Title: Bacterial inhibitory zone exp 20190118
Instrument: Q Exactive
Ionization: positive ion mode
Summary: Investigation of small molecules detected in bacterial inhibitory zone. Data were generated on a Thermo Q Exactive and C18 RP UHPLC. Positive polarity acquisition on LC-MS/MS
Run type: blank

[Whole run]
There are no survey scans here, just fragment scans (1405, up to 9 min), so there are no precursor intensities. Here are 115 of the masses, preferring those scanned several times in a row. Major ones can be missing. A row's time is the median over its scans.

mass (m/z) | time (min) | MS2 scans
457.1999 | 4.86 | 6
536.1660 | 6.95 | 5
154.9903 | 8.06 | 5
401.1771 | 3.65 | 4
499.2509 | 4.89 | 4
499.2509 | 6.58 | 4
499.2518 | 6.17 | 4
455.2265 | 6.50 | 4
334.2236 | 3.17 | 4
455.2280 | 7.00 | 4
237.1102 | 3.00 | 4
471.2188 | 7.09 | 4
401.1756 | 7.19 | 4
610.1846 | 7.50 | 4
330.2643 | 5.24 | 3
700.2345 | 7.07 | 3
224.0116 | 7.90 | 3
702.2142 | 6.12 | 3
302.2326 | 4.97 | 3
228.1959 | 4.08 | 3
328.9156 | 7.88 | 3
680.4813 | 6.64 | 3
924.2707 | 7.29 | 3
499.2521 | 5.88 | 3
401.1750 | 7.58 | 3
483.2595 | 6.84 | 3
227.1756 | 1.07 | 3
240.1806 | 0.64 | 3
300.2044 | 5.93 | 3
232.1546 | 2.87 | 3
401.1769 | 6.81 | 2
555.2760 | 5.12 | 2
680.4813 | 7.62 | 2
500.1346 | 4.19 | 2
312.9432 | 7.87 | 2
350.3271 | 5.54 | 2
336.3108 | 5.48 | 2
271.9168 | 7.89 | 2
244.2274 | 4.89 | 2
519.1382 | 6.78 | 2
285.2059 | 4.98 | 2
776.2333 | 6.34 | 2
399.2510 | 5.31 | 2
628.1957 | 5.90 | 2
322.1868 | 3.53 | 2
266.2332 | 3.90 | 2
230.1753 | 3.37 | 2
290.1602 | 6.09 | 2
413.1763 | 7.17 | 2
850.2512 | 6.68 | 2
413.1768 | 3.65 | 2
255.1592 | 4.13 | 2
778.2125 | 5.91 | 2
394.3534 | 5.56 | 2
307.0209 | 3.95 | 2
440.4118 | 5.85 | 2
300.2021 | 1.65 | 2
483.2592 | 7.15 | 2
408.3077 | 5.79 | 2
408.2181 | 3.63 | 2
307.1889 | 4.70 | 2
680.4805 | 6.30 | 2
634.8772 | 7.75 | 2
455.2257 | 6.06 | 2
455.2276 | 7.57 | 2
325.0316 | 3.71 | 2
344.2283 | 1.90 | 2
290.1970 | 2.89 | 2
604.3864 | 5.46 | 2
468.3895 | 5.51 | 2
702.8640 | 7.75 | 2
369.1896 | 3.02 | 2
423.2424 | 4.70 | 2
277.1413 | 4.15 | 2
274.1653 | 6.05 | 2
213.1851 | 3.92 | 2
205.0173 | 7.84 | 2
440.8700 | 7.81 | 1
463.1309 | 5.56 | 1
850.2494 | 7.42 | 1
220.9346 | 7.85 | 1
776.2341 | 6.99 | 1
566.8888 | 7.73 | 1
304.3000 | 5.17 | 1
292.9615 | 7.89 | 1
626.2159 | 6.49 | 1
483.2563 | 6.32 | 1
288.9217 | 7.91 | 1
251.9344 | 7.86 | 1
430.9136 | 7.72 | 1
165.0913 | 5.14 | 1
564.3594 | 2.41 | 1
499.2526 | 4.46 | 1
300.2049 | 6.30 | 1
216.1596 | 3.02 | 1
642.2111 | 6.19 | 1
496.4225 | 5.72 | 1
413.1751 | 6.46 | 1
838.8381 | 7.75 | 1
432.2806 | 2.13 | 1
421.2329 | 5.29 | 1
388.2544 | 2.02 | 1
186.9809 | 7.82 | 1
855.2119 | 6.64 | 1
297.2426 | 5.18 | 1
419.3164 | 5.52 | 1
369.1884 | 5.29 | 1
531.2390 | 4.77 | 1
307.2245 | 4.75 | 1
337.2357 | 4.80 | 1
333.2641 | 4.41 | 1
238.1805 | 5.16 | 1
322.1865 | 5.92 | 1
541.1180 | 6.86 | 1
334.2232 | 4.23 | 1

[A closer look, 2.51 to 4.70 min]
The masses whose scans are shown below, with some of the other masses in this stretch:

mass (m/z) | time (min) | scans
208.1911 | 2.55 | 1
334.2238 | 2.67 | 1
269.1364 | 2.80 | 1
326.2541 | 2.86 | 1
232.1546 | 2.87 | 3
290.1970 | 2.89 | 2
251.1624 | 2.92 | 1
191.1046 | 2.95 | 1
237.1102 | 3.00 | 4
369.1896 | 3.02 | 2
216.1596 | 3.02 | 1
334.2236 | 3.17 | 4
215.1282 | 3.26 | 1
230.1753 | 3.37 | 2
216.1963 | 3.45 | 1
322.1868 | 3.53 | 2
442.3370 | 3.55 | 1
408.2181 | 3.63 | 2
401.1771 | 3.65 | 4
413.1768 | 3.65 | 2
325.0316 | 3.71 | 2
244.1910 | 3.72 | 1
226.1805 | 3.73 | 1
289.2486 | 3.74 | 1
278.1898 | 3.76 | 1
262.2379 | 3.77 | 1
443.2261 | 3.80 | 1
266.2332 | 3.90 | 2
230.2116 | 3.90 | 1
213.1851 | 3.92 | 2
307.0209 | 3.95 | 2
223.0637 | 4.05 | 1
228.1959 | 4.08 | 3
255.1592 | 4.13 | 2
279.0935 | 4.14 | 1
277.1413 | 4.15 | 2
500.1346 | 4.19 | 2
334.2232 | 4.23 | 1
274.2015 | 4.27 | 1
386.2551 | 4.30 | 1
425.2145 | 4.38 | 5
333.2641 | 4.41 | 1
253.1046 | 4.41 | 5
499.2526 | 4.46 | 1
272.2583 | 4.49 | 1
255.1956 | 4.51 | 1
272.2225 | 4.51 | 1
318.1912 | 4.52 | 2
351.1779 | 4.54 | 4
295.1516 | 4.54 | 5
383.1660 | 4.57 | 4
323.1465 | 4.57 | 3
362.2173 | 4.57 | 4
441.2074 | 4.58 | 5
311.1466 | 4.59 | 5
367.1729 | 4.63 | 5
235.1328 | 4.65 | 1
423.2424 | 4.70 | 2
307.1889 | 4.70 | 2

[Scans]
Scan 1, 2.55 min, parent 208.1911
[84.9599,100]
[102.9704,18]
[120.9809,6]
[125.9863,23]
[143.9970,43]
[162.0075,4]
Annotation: Tentative composition C10H26NO3+. The call may need more than this one scan. Much of the strong signal is not assigned to this ion.

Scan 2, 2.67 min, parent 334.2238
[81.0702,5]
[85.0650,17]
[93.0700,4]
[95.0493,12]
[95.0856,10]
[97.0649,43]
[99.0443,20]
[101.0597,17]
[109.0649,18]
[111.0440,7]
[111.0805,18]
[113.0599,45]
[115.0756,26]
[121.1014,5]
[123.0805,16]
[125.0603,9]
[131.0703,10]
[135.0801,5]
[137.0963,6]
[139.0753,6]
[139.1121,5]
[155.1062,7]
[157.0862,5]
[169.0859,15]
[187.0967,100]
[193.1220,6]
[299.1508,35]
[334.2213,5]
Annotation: Tentative composition C16H32NO6+. The call may need more than this one scan.
Peak formulas, by exact mass:
  m/z 334.2213 C16H32NO6+ precursor
  m/z 187.0967 C9H15O4+
  m/z 169.0859 C9H13O3+
  m/z 157.0862 C8H13O3+
  m/z 155.1062 C9H15O2+
  m/z 139.1121 C9H15O+
  m/z 139.0753 C8H11O2+
  m/z 137.0963 C9H13O+
  m/z 135.0801 C9H11O+
  m/z 131.0703 C6H11O3+
  m/z 125.0603 C7H9O2+
  m/z 121.1014 C9H13+
  m/z 115.0756 C6H11O2+
  m/z 113.0599 C6H9O2+
  m/z 111.0805 C7H11O+
  m/z 111.0440 C6H7O2+
  m/z 109.0649 C7H9O+
  m/z 101.0597 C5H9O2+
  m/z 99.0443 C5H7O2+
  m/z 97.0649 C6H9O+
  m/z 95.0856 C7H11+
  m/z 95.0493 C6H7O+
  m/z 93.0700 C7H9+
  m/z 85.0650 C5H9O+
  m/z 81.0702 C6H9+

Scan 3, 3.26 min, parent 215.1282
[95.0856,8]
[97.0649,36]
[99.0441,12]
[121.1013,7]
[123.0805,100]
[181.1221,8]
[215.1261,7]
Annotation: C11H19O4+; most likely C11H18O4 as [M+H]+. No structure assigned.
Peak formulas, by exact mass:
  m/z 215.1261 C11H19O4+ precursor
  m/z 121.1013 C9H13+ (loss of C2H6O4)
  m/z 99.0441 C5H7O2+
  m/z 97.0649 C6H9O+
  m/z 95.0856 C7H11+

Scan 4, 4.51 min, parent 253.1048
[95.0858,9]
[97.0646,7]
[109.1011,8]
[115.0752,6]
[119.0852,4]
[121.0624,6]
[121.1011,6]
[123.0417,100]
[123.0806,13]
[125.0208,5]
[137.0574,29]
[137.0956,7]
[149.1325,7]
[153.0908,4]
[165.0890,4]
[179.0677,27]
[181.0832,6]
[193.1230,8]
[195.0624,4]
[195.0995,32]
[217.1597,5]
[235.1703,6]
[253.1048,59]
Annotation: C11H18NaO5+; most likely C11H18O5 as [M+Na]+. No structure assigned.
Peak formulas, by exact mass:
  m/z 253.1048 C11H18NaO5+ precursor
  m/z 195.0995 C9H16NaO3+ (loss of C2H2O2)
  m/z 195.0624 C8H12NaO4+ (loss of C3H6O)
  m/z 181.0832 C8H14NaO3+ (loss of C3H4O2)
  m/z 179.0677 C8H12NaO3+ (loss of C3H6O2)
  m/z 165.0890 C8H14NaO2+ (loss of C3H4O3)
  m/z 153.0908 C9H13O2+
  m/z 137.0956 C9H13O+
  m/z 137.0574 C6H10NaO2+
  m/z 125.0208 C4H6NaO3+
  m/z 121.1011 C9H13+
  m/z 121.0624 C6H10NaO+
  m/z 119.0852 C9H11+
  m/z 115.0752 C6H11O2+
  m/z 109.1011 C8H13+
  m/z 97.0646 C6H9O+
  m/z 95.0858 C7H11+

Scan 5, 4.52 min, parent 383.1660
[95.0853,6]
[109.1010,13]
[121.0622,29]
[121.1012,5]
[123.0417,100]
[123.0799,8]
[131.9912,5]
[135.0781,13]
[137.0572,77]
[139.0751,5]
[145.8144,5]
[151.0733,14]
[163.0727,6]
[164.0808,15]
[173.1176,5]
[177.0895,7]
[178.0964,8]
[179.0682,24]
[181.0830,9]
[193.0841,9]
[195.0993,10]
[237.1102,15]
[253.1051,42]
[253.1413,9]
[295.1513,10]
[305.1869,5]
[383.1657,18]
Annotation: C17H28NaO8+; most likely C17H28O8 as [M+Na]+. No structure assigned.
Peak formulas, by exact mass:
  m/z 383.1657 C17H28NaO8+ precursor
  m/z 295.1513 C14H24NaO5+ (loss of C3H4O3)
  m/z 253.1413 C12H22NaO4+
  m/z 253.1051 C11H18NaO5+
  m/z 237.1102 C11H18NaO4+
  m/z 195.0993 C9H16NaO3+
  m/z 193.0841 C9H14NaO3+
  m/z 181.0830 C8H14NaO3+
  m/z 179.0682 C8H12NaO3+
  m/z 177.0895 C9H14NaO2+
  m/z 173.1176 C9H17O3+
  m/z 163.0727 C8H12NaO2+
  m/z 151.0733 C7H12NaO2+
  m/z 139.0751 C8H11O2+
  m/z 137.0572 C6H10NaO2+
  m/z 135.0781 C7H12NaO+
  m/z 121.1012 C9H13+
  m/z 121.0622 C6H10NaO+
  m/z 109.1010 C8H13+
  m/z 95.0853 C7H11+

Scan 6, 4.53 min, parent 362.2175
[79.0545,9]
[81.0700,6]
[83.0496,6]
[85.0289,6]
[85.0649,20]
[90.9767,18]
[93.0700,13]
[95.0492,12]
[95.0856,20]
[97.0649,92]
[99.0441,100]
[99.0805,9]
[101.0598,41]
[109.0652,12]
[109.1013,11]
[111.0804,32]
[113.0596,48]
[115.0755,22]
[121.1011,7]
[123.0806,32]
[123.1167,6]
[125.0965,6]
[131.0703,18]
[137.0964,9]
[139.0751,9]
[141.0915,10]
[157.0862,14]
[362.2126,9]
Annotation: C17H32NO7+; most likely C17H28O7 as [M+NH4]+. No structure assigned.
Peak formulas, by exact mass:
  m/z 157.0862 C8H13O3+
  m/z 141.0915 C8H13O2+
  m/z 139.0751 C8H11O2+
  m/z 137.0964 C9H13O+
  m/z 131.0703 C6H11O3+
  m/z 125.0965 C8H13O+
  m/z 123.1167 C9H15+
  m/z 121.1011 C9H13+
  m/z 115.0755 C6H11O2+
  m/z 113.0596 C6H9O2+
  m/z 111.0804 C7H11O+
  m/z 109.1013 C8H13+
  m/z 109.0652 C7H9O+
  m/z 101.0598 C5H9O2+
  m/z 99.0805 C6H11O+
  m/z 99.0441 C5H7O2+
  m/z 97.0649 C6H9O+
  m/z 95.0856 C7H11+
  m/z 95.0492 C6H7O+
  m/z 93.0700 C7H9+
  m/z 85.0649 C5H9O+
  m/z 85.0289 C4H5O2+
  m/z 83.0496 C5H7O+
  m/z 81.0700 C6H9+
  m/z 79.0545 C6H7+

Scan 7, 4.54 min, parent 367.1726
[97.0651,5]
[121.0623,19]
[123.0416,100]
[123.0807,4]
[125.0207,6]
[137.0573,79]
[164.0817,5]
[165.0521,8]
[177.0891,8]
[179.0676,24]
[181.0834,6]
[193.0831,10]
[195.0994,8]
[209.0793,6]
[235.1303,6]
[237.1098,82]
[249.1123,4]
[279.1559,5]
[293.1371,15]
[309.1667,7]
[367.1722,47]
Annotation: C17H28NaO7+; most likely C17H28O7 as [M+Na]+. No structure assigned.
Peak formulas, by exact mass:
  m/z 367.1722 C17H28NaO7+ precursor
  m/z 309.1667 C15H26NaO5+ (loss of C2H2O2)
  m/z 279.1559 C14H24NaO4+ (loss of C3H4O3)
  m/z 249.1123 C14H17O4+
  m/z 237.1098 C11H18NaO4+
  m/z 235.1303 C12H20NaO3+
  m/z 209.0793 C9H14NaO4+
  m/z 195.0994 C9H16NaO3+
  m/z 193.0831 C9H14NaO3+
  m/z 181.0834 C8H14NaO3+
  m/z 179.0676 C8H12NaO3+
  m/z 177.0891 C9H14NaO2+
  m/z 165.0521 C7H10NaO3+
  m/z 137.0573 C6H10NaO2+
  m/z 125.0207 C4H6NaO3+
  m/z 121.0623 C6H10NaO+
  m/z 97.0651 C6H9O+

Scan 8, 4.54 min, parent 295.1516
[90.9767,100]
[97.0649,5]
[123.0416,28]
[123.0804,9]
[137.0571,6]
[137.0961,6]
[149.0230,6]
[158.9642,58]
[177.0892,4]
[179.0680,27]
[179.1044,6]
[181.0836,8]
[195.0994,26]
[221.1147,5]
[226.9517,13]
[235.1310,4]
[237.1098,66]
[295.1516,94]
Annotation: Tentative composition C14H24NaO5+.

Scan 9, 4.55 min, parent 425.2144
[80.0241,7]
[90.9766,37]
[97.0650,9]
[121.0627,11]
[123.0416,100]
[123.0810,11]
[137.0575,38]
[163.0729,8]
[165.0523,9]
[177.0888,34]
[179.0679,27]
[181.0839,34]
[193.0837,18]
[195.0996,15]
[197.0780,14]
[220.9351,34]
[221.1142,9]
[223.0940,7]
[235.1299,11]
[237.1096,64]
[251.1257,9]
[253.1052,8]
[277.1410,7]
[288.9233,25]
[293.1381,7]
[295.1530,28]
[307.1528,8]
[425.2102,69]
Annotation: Formula candidates: C20H34NaO8+ 0.12. Small ions: 80.0241 C3H2N3+.

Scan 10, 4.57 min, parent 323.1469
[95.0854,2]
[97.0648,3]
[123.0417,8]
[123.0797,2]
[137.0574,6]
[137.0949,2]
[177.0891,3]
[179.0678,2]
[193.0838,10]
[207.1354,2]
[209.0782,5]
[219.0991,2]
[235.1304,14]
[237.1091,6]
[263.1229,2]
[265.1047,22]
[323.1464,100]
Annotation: C15H24NaO6+; most likely C15H24O6 as [M+Na]+. No structure assigned.
Peak formulas, by exact mass:
  m/z 323.1464 C15H24NaO6+ precursor
  m/z 265.1047 C12H18NaO5+ (loss of C3H6O)
  m/z 237.1091 C11H18NaO4+ (loss of C4H6O2)
  m/z 235.1304 C12H20NaO3+ (loss of C3H4O3)
  m/z 219.0991 C11H16NaO3+
  m/z 209.0782 C9H14NaO4+
  m/z 207.1354 C11H20NaO2+
  m/z 193.0838 C9H14NaO3+
  m/z 179.0678 C8H12NaO3+
  m/z 177.0891 C9H14NaO2+
  m/z 137.0949 C7H14NaO+
  m/z 137.0574 C6H10NaO2+
  m/z 97.0648 C6H9O+
  m/z 95.0854 C7H11+

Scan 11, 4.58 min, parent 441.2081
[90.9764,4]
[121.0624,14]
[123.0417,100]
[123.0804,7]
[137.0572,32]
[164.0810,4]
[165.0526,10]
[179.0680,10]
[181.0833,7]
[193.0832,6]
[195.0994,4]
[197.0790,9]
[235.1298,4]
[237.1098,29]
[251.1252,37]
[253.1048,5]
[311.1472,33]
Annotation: C20H34NaO9+; most likely C20H34O9 as [M+Na]+. No structure assigned. Another ion of the same compound would help confirm this.
Peak formulas, by exact mass:
  m/z 253.1048 C11H18NaO5+
  m/z 251.1252 C12H20NaO4+
  m/z 237.1098 C11H18NaO4+
  m/z 235.1298 C12H20NaO3+
  m/z 197.0790 C8H14NaO4+
  m/z 195.0994 C9H16NaO3+
  m/z 193.0832 C9H14NaO3+
  m/z 181.0833 C8H14NaO3+
  m/z 179.0680 C8H12NaO3+
  m/z 165.0526 C7H10NaO3+
  m/z 137.0572 C6H10NaO2+
  m/z 121.0624 C6H10NaO+

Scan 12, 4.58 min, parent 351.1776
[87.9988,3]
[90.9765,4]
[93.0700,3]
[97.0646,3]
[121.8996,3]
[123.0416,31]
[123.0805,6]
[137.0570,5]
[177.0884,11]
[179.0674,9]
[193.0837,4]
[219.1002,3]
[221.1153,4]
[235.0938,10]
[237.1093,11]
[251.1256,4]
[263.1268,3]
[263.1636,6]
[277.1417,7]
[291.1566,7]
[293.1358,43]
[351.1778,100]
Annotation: C17H28NaO6+; most likely C17H28O6 as [M+Na]+. No structure assigned.
Peak formulas, by exact mass:
  m/z 351.1778 C17H28NaO6+ precursor
  m/z 293.1358 C14H22NaO5+ (loss of C3H6O)
  m/z 291.1566 C15H24NaO4+ (loss of C2H4O2)
  m/z 277.1417 C14H22NaO4+ (loss of C3H6O2)
  m/z 251.1256 C12H20NaO4+
  m/z 237.1093 C11H18NaO4+
  m/z 235.0938 C11H16NaO4+
  m/z 221.1153 C11H18NaO3+
  m/z 219.1002 C11H16NaO3+
  m/z 193.0837 C9H14NaO3+
  m/z 179.0674 C8H12NaO3+
  m/z 177.0884 C9H14NaO2+
  m/z 137.0570 C6H10NaO2+
  m/z 97.0646 C6H9O+
  m/z 93.0700 C7H9+

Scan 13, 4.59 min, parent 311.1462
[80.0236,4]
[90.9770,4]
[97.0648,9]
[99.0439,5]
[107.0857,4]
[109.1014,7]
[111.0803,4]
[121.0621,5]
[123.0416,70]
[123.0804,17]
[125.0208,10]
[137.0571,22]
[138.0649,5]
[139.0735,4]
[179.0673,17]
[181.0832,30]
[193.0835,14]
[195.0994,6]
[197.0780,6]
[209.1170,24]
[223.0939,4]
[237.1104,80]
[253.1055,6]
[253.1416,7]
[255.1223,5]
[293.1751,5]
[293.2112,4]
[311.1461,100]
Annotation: C14H24NaO6+; most likely C14H24O6 as [M+Na]+. No structure assigned.
Peak formulas, by exact mass:
  m/z 311.1461 C14H24NaO6+ precursor
  m/z 255.1223 C13H19O5+
  m/z 253.1416 C12H22NaO4+ (loss of C2H2O2)
  m/z 253.1055 C11H18NaO5+ (loss of C3H6O)
  m/z 237.1104 C11H18NaO4+ (loss of C3H6O2)
  m/z 223.0939 C10H16NaO4+ (loss of C4H8O2)
  m/z 209.1170 C12H17O3+
  m/z 197.0780 C8H14NaO4+
  m/z 195.0994 C9H16NaO3+
  m/z 193.0835 C9H14NaO3+
  m/z 181.0832 C8H14NaO3+
  m/z 179.0673 C8H12NaO3+
  m/z 139.0735 C6H12NaO2+
  m/z 137.0571 C6H10NaO2+
  m/z 125.0208 C4H6NaO3+
  m/z 121.0621 C6H10NaO+
  m/z 111.0803 C7H11O+
  m/z 109.1014 C8H13+
  m/z 107.0857 C8H11+
  m/z 99.0439 C5H7O2+
  m/z 97.0648 C6H9O+

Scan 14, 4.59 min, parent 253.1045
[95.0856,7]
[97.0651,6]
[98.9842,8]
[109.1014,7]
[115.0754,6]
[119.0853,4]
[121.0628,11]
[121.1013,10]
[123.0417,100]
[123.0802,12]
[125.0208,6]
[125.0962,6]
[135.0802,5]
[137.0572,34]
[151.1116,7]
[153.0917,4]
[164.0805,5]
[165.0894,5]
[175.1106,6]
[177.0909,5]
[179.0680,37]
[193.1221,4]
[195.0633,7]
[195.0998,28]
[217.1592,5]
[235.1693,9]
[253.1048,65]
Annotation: C11H18NaO5+; most likely C11H18O5 as [M+Na]+. No structure assigned.
Peak formulas, by exact mass:
  m/z 253.1048 C11H18NaO5+ precursor
  m/z 195.0998 C9H16NaO3+ (loss of C2H2O2)
  m/z 195.0633 C8H12NaO4+ (loss of C3H6O)
  m/z 179.0680 C8H12NaO3+ (loss of C3H6O2)
  m/z 177.0909 C11H13O2+
  m/z 175.1106 C10H16NaO+ (loss of CH2O4)
  m/z 165.0894 C8H14NaO2+ (loss of C3H4O3)
  m/z 153.0917 C9H13O2+
  m/z 151.1116 C10H15O+
  m/z 137.0572 C6H10NaO2+
  m/z 135.0802 C9H11O+
  m/z 125.0962 C8H13O+
  m/z 125.0208 C4H6NaO3+
  m/z 121.1013 C9H13+
  m/z 121.0628 C6H10NaO+
  m/z 119.0853 C9H11+
  m/z 115.0754 C6H11O2+
  m/z 109.1014 C8H13+
  m/z 97.0651 C6H9O+
  m/z 95.0856 C7H11+

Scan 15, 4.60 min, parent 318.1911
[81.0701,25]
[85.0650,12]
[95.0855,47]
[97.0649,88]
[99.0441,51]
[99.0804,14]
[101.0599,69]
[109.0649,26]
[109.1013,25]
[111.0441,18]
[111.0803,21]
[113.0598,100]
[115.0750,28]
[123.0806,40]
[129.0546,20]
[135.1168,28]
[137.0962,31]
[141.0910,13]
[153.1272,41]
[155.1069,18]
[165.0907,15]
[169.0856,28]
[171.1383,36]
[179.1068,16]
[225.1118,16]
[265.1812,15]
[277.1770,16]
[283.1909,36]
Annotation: C15H28NO6+; most likely C15H24O6 as [M+NH4]+. No structure assigned.
Peak formulas, by exact mass:
  m/z 225.1118 C12H17O4+
  m/z 171.1383 C10H19O2+
  m/z 169.0856 C9H13O3+
  m/z 165.0907 C10H13O2+
  m/z 155.1069 C9H15O2+
  m/z 153.1272 C10H17O+
  m/z 141.0910 C8H13O2+
  m/z 137.0962 C9H13O+
  m/z 135.1168 C10H15+
  m/z 129.0546 C6H9O3+
  m/z 115.0750 C6H11O2+
  m/z 113.0598 C6H9O2+
  m/z 111.0803 C7H11O+
  m/z 111.0441 C6H7O2+
  m/z 109.1013 C8H13+
  m/z 109.0649 C7H9O+
  m/z 101.0599 C5H9O2+
  m/z 99.0804 C6H11O+
  m/z 99.0441 C5H7O2+
  m/z 97.0649 C6H9O+
  m/z 95.0855 C7H11+
  m/z 85.0650 C5H9O+
  m/z 81.0701 C6H9+

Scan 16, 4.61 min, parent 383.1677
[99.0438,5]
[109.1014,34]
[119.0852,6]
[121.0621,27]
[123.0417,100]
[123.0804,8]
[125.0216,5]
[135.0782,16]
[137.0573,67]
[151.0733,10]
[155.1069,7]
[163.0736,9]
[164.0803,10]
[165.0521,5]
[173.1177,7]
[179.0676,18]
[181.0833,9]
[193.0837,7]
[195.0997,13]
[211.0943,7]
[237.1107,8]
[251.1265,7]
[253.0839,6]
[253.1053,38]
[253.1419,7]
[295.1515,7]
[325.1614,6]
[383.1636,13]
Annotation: C17H28NaO8+; most likely C17H28O8 as [M+Na]+. No structure assigned.
Peak formulas, by exact mass:
  m/z 383.1636 C17H28NaO8+ precursor
  m/z 325.1614 C15H26NaO6+ (loss of C2H2O2)
  m/z 295.1515 C14H24NaO5+ (loss of C3H4O3)
  m/z 253.1419 C12H22NaO4+
  m/z 253.1053 C11H18NaO5+
  m/z 251.1265 C12H20NaO4+
  m/z 237.1107 C11H18NaO4+
  m/z 211.0943 C9H16NaO4+
  m/z 195.0997 C9H16NaO3+
  m/z 193.0837 C9H14NaO3+
  m/z 181.0833 C8H14NaO3+
  m/z 179.0676 C8H12NaO3+
  m/z 173.1177 C9H17O3+
  m/z 165.0521 C7H10NaO3+
  m/z 163.0736 C8H12NaO2+
  m/z 155.1069 C9H15O2+
  m/z 151.0733 C7H12NaO2+
  m/z 137.0573 C6H10NaO2+
  m/z 135.0782 C7H12NaO+
  m/z 125.0216 C4H6NaO3+
  m/z 121.0621 C6H10NaO+
  m/z 119.0852 C9H11+
  m/z 109.1014 C8H13+
  m/z 99.0438 C5H7O2+

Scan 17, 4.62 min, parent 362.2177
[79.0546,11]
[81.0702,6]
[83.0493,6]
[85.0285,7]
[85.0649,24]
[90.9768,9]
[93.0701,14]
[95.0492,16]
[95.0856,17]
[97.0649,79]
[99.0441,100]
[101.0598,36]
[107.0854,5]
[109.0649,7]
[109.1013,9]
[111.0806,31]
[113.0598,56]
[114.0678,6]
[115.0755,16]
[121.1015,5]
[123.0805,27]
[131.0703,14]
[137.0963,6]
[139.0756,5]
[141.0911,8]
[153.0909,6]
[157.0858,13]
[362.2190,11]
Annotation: C17H32NO7+; most likely C17H28O7 as [M+NH4]+. No structure assigned.
Peak formulas, by exact mass:
  m/z 362.2190 C17H32NO7+ precursor
  m/z 157.0858 C8H13O3+
  m/z 153.0909 C9H13O2+
  m/z 141.0911 C8H13O2+
  m/z 139.0756 C8H11O2+
  m/z 137.0963 C9H13O+
  m/z 131.0703 C6H11O3+
  m/z 121.1015 C9H13+
  m/z 115.0755 C6H11O2+
  m/z 113.0598 C6H9O2+
  m/z 111.0806 C7H11O+
  m/z 109.1013 C8H13+
  m/z 109.0649 C7H9O+
  m/z 107.0854 C8H11+
  m/z 101.0598 C5H9O2+
  m/z 99.0441 C5H7O2+
  m/z 97.0649 C6H9O+
  m/z 95.0856 C7H11+
  m/z 95.0492 C6H7O+
  m/z 93.0701 C7H9+
  m/z 85.0649 C5H9O+
  m/z 85.0285 C4H5O2+
  m/z 83.0493 C5H7O+
  m/z 81.0702 C6H9+
  m/z 79.0546 C6H7+

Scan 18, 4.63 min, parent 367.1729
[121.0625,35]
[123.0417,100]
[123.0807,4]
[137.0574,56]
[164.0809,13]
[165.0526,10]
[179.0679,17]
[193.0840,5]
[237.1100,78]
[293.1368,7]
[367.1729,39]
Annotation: C17H28NaO7+; most likely C17H28O7 as [M+Na]+. No structure assigned.
Peak formulas, by exact mass:
  m/z 367.1729 C17H28NaO7+ precursor
  m/z 237.1100 C11H18NaO4+
  m/z 193.0840 C9H14NaO3+
  m/z 179.0679 C8H12NaO3+
  m/z 165.0526 C7H10NaO3+
  m/z 137.0574 C6H10NaO2+
  m/z 121.0625 C6H10NaO+

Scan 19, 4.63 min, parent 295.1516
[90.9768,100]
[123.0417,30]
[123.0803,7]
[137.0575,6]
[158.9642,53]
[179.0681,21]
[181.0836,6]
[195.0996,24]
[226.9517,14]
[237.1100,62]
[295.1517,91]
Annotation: Tentative composition C14H24NaO5+.

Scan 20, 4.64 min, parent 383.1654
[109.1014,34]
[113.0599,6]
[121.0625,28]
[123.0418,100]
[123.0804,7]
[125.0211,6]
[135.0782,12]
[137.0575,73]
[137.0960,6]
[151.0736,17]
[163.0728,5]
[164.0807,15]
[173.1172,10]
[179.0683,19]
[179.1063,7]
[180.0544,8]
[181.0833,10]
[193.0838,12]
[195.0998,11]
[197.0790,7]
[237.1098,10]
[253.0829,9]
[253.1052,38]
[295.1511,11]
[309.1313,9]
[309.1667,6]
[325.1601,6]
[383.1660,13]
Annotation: C17H28NaO8+; most likely C17H28O8 as [M+Na]+. No structure assigned.
Peak formulas, by exact mass:
  m/z 383.1660 C17H28NaO8+ precursor
  m/z 309.1667 C15H26NaO5+ (loss of C2H2O3)
  m/z 309.1313 C14H22NaO6+ (loss of C3H6O2)
  m/z 295.1511 C14H24NaO5+ (loss of C3H4O3)
  m/z 253.1052 C11H18NaO5+
  m/z 237.1098 C11H18NaO4+
  m/z 197.0790 C8H14NaO4+
  m/z 195.0998 C9H16NaO3+
  m/z 193.0838 C9H14NaO3+
  m/z 181.0833 C8H14NaO3+
  m/z 179.1063 C11H15O2+
  m/z 179.0683 C8H12NaO3+
  m/z 173.1172 C9H17O3+
  m/z 163.0728 C8H12NaO2+
  m/z 151.0736 C7H12NaO2+
  m/z 137.0960 C9H13O+
  m/z 137.0575 C6H10NaO2+
  m/z 135.0782 C7H12NaO+
  m/z 125.0211 C4H6NaO3+
  m/z 121.0625 C6H10NaO+
  m/z 113.0599 C6H9O2+
  m/z 109.1014 C8H13+

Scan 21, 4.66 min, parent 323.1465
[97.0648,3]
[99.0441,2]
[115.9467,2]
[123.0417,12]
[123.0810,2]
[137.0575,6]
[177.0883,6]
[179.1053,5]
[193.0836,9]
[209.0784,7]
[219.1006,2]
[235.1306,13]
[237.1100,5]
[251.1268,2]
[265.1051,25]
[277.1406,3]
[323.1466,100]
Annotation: C15H24NaO6+; most likely C15H24O6 as [M+Na]+. No structure assigned.
Peak formulas, by exact mass:
  m/z 323.1466 C15H24NaO6+ precursor
  m/z 277.1406 C14H22NaO4+ (loss of CH2O2)
  m/z 265.1051 C12H18NaO5+ (loss of C3H6O)
  m/z 237.1100 C11H18NaO4+ (loss of C4H6O2)
  m/z 235.1306 C12H20NaO3+ (loss of C3H4O3)
  m/z 209.0784 C9H14NaO4+
  m/z 193.0836 C9H14NaO3+
  m/z 179.1053 C9H16NaO2+
  m/z 177.0883 C9H14NaO2+
  m/z 137.0575 C6H10NaO2+
  m/z 99.0441 C5H7O2+
  m/z 97.0648 C6H9O+

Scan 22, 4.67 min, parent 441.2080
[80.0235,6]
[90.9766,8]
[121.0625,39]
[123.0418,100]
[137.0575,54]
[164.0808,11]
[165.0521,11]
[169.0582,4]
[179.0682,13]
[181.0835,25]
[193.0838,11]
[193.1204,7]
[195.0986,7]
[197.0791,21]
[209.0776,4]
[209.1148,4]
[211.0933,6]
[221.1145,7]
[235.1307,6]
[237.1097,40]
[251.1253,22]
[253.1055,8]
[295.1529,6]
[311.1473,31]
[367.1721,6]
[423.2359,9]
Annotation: C20H34NaO9+; most likely C20H34O9 as [M+Na]+. No structure assigned.
Peak formulas, by exact mass:
  m/z 367.1721 C17H28NaO7+ (loss of C3H6O2)
  m/z 295.1529 C14H24NaO5+
  m/z 253.1055 C11H18NaO5+
  m/z 251.1253 C12H20NaO4+
  m/z 237.1097 C11H18NaO4+
  m/z 235.1307 C12H20NaO3+
  m/z 221.1145 C11H18NaO3+
  m/z 211.0933 C9H16NaO4+
  m/z 209.1148 C10H18NaO3+
  m/z 209.0776 C9H14NaO4+
  m/z 197.0791 C8H14NaO4+
  m/z 195.0986 C9H16NaO3+
  m/z 193.1204 C10H18NaO2+
  m/z 193.0838 C9H14NaO3+
  m/z 181.0835 C8H14NaO3+
  m/z 179.0682 C8H12NaO3+
  m/z 165.0521 C7H10NaO3+
  m/z 137.0575 C6H10NaO2+
  m/z 121.0625 C6H10NaO+

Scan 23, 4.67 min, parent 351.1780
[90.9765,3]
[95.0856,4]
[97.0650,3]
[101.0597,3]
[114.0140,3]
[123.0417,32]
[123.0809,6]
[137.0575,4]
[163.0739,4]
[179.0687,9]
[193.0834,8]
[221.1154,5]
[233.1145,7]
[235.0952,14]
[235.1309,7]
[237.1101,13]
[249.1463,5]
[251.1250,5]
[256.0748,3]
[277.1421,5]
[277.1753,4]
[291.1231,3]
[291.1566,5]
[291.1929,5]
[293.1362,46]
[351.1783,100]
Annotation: C17H28NaO6+; most likely C17H28O6 as [M+Na]+. No structure assigned.
Peak formulas, by exact mass:
  m/z 351.1783 C17H28NaO6+ precursor
  m/z 293.1362 C14H22NaO5+ (loss of C3H6O)
  m/z 291.1566 C15H24NaO4+ (loss of C2H4O2)
  m/z 251.1250 C12H20NaO4+
  m/z 249.1463 C13H22NaO3+
  m/z 237.1101 C11H18NaO4+
  m/z 235.1309 C12H20NaO3+
  m/z 235.0952 C11H16NaO4+
  m/z 233.1145 C12H18NaO3+
  m/z 221.1154 C11H18NaO3+
  m/z 193.0834 C9H14NaO3+
  m/z 179.0687 C8H12NaO3+
  m/z 163.0739 C8H12NaO2+
  m/z 137.0575 C6H10NaO2+
  m/z 101.0597 C5H9O2+
  m/z 97.0650 C6H9O+
  m/z 95.0856 C7H11+

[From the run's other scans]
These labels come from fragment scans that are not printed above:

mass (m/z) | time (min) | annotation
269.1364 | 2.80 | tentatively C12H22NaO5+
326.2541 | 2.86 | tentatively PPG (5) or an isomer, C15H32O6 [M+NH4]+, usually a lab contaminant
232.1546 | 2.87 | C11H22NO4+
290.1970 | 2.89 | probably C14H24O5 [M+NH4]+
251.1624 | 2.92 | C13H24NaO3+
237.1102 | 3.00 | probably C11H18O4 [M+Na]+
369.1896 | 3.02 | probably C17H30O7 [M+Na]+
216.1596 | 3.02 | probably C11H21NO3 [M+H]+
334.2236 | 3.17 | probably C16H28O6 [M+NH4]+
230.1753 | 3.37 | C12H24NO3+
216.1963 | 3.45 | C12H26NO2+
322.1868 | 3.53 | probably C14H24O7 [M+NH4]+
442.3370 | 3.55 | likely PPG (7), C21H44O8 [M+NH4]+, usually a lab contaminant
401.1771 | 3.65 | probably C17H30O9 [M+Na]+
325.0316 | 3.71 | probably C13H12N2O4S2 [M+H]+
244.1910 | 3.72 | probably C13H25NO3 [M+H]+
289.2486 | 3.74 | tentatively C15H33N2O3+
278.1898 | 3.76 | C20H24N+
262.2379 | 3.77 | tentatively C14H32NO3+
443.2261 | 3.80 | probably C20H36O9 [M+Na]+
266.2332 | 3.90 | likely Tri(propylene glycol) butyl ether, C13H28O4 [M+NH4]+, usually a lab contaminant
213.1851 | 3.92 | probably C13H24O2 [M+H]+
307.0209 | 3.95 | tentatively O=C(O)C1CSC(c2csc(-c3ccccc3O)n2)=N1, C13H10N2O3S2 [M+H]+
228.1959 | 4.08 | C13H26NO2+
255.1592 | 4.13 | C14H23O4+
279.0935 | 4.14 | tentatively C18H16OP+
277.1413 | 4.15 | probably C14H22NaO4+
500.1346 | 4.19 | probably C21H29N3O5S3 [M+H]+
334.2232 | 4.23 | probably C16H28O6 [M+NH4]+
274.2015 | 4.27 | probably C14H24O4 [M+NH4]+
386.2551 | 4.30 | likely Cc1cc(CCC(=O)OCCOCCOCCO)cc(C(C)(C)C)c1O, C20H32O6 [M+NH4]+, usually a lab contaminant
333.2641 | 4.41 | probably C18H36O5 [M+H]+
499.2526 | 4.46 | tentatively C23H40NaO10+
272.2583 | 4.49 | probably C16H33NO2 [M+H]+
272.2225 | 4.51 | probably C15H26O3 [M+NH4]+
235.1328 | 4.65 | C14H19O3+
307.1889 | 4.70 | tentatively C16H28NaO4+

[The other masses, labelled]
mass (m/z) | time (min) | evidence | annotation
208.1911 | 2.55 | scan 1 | tentatively C10H26NO3+ (the spectrum may be mixed)
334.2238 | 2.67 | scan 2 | tentatively C16H32NO6+
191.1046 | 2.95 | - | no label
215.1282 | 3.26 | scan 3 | probably C11H18O4 [M+H]+
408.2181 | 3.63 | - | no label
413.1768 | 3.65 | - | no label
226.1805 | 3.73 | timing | probably [M+H-H2O]+ of the molecule that gives 244.1910 (C13H25NO3)
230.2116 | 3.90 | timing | probably [M+NH4]+ of the molecule that gives 213.1851 (C13H24O2)
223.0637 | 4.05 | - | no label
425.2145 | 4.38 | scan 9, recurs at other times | no label (perhaps background, or a peak's tail)
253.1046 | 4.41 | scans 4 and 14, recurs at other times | probably C11H18O5 [M+Na]+ (perhaps background, or a peak's tail)
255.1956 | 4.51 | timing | probably [M+H]+ of the molecule that gives 272.2225 (C15H26O3)
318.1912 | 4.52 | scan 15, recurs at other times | probably C15H24O6 [M+NH4]+ (perhaps background, or a peak's tail)
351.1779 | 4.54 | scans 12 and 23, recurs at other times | probably C17H28O6 [M+Na]+ (perhaps background, or a peak's tail)
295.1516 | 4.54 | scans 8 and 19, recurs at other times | tentatively C14H24NaO5+ (perhaps background, or a peak's tail)
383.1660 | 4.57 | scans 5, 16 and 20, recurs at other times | probably C17H28O8 [M+Na]+ (perhaps background, or a peak's tail)
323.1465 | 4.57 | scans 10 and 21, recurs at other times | probably C15H24O6 [M+Na]+ (perhaps background, or a peak's tail)
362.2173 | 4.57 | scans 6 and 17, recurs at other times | probably C17H28O7 [M+NH4]+ (perhaps background, or a peak's tail)
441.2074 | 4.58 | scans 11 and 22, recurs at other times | probably C20H34O9 [M+Na]+ (perhaps background, or a peak's tail)
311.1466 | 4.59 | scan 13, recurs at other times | probably C14H24O6 [M+Na]+ (perhaps background, or a peak's tail)
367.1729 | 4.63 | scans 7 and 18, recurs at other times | probably C17H28O7 [M+Na]+ (perhaps background, or a peak's tail)
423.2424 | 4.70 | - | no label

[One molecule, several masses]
- At 3.72 min, 2 masses probably come from one molecule, C13H25NO3: 244.1910 [M+H]+ and 226.1805 [M+H-H2O]+.
- At 3.92 min, 2 masses probably come from one molecule, C13H24O2: 213.1851 [M+H]+ and 230.2116 [M+NH4]+.
- At 4.51 min, 2 masses probably come from one molecule, C15H26O3: 272.2225 [M+NH4]+ and 255.1956 [M+H]+.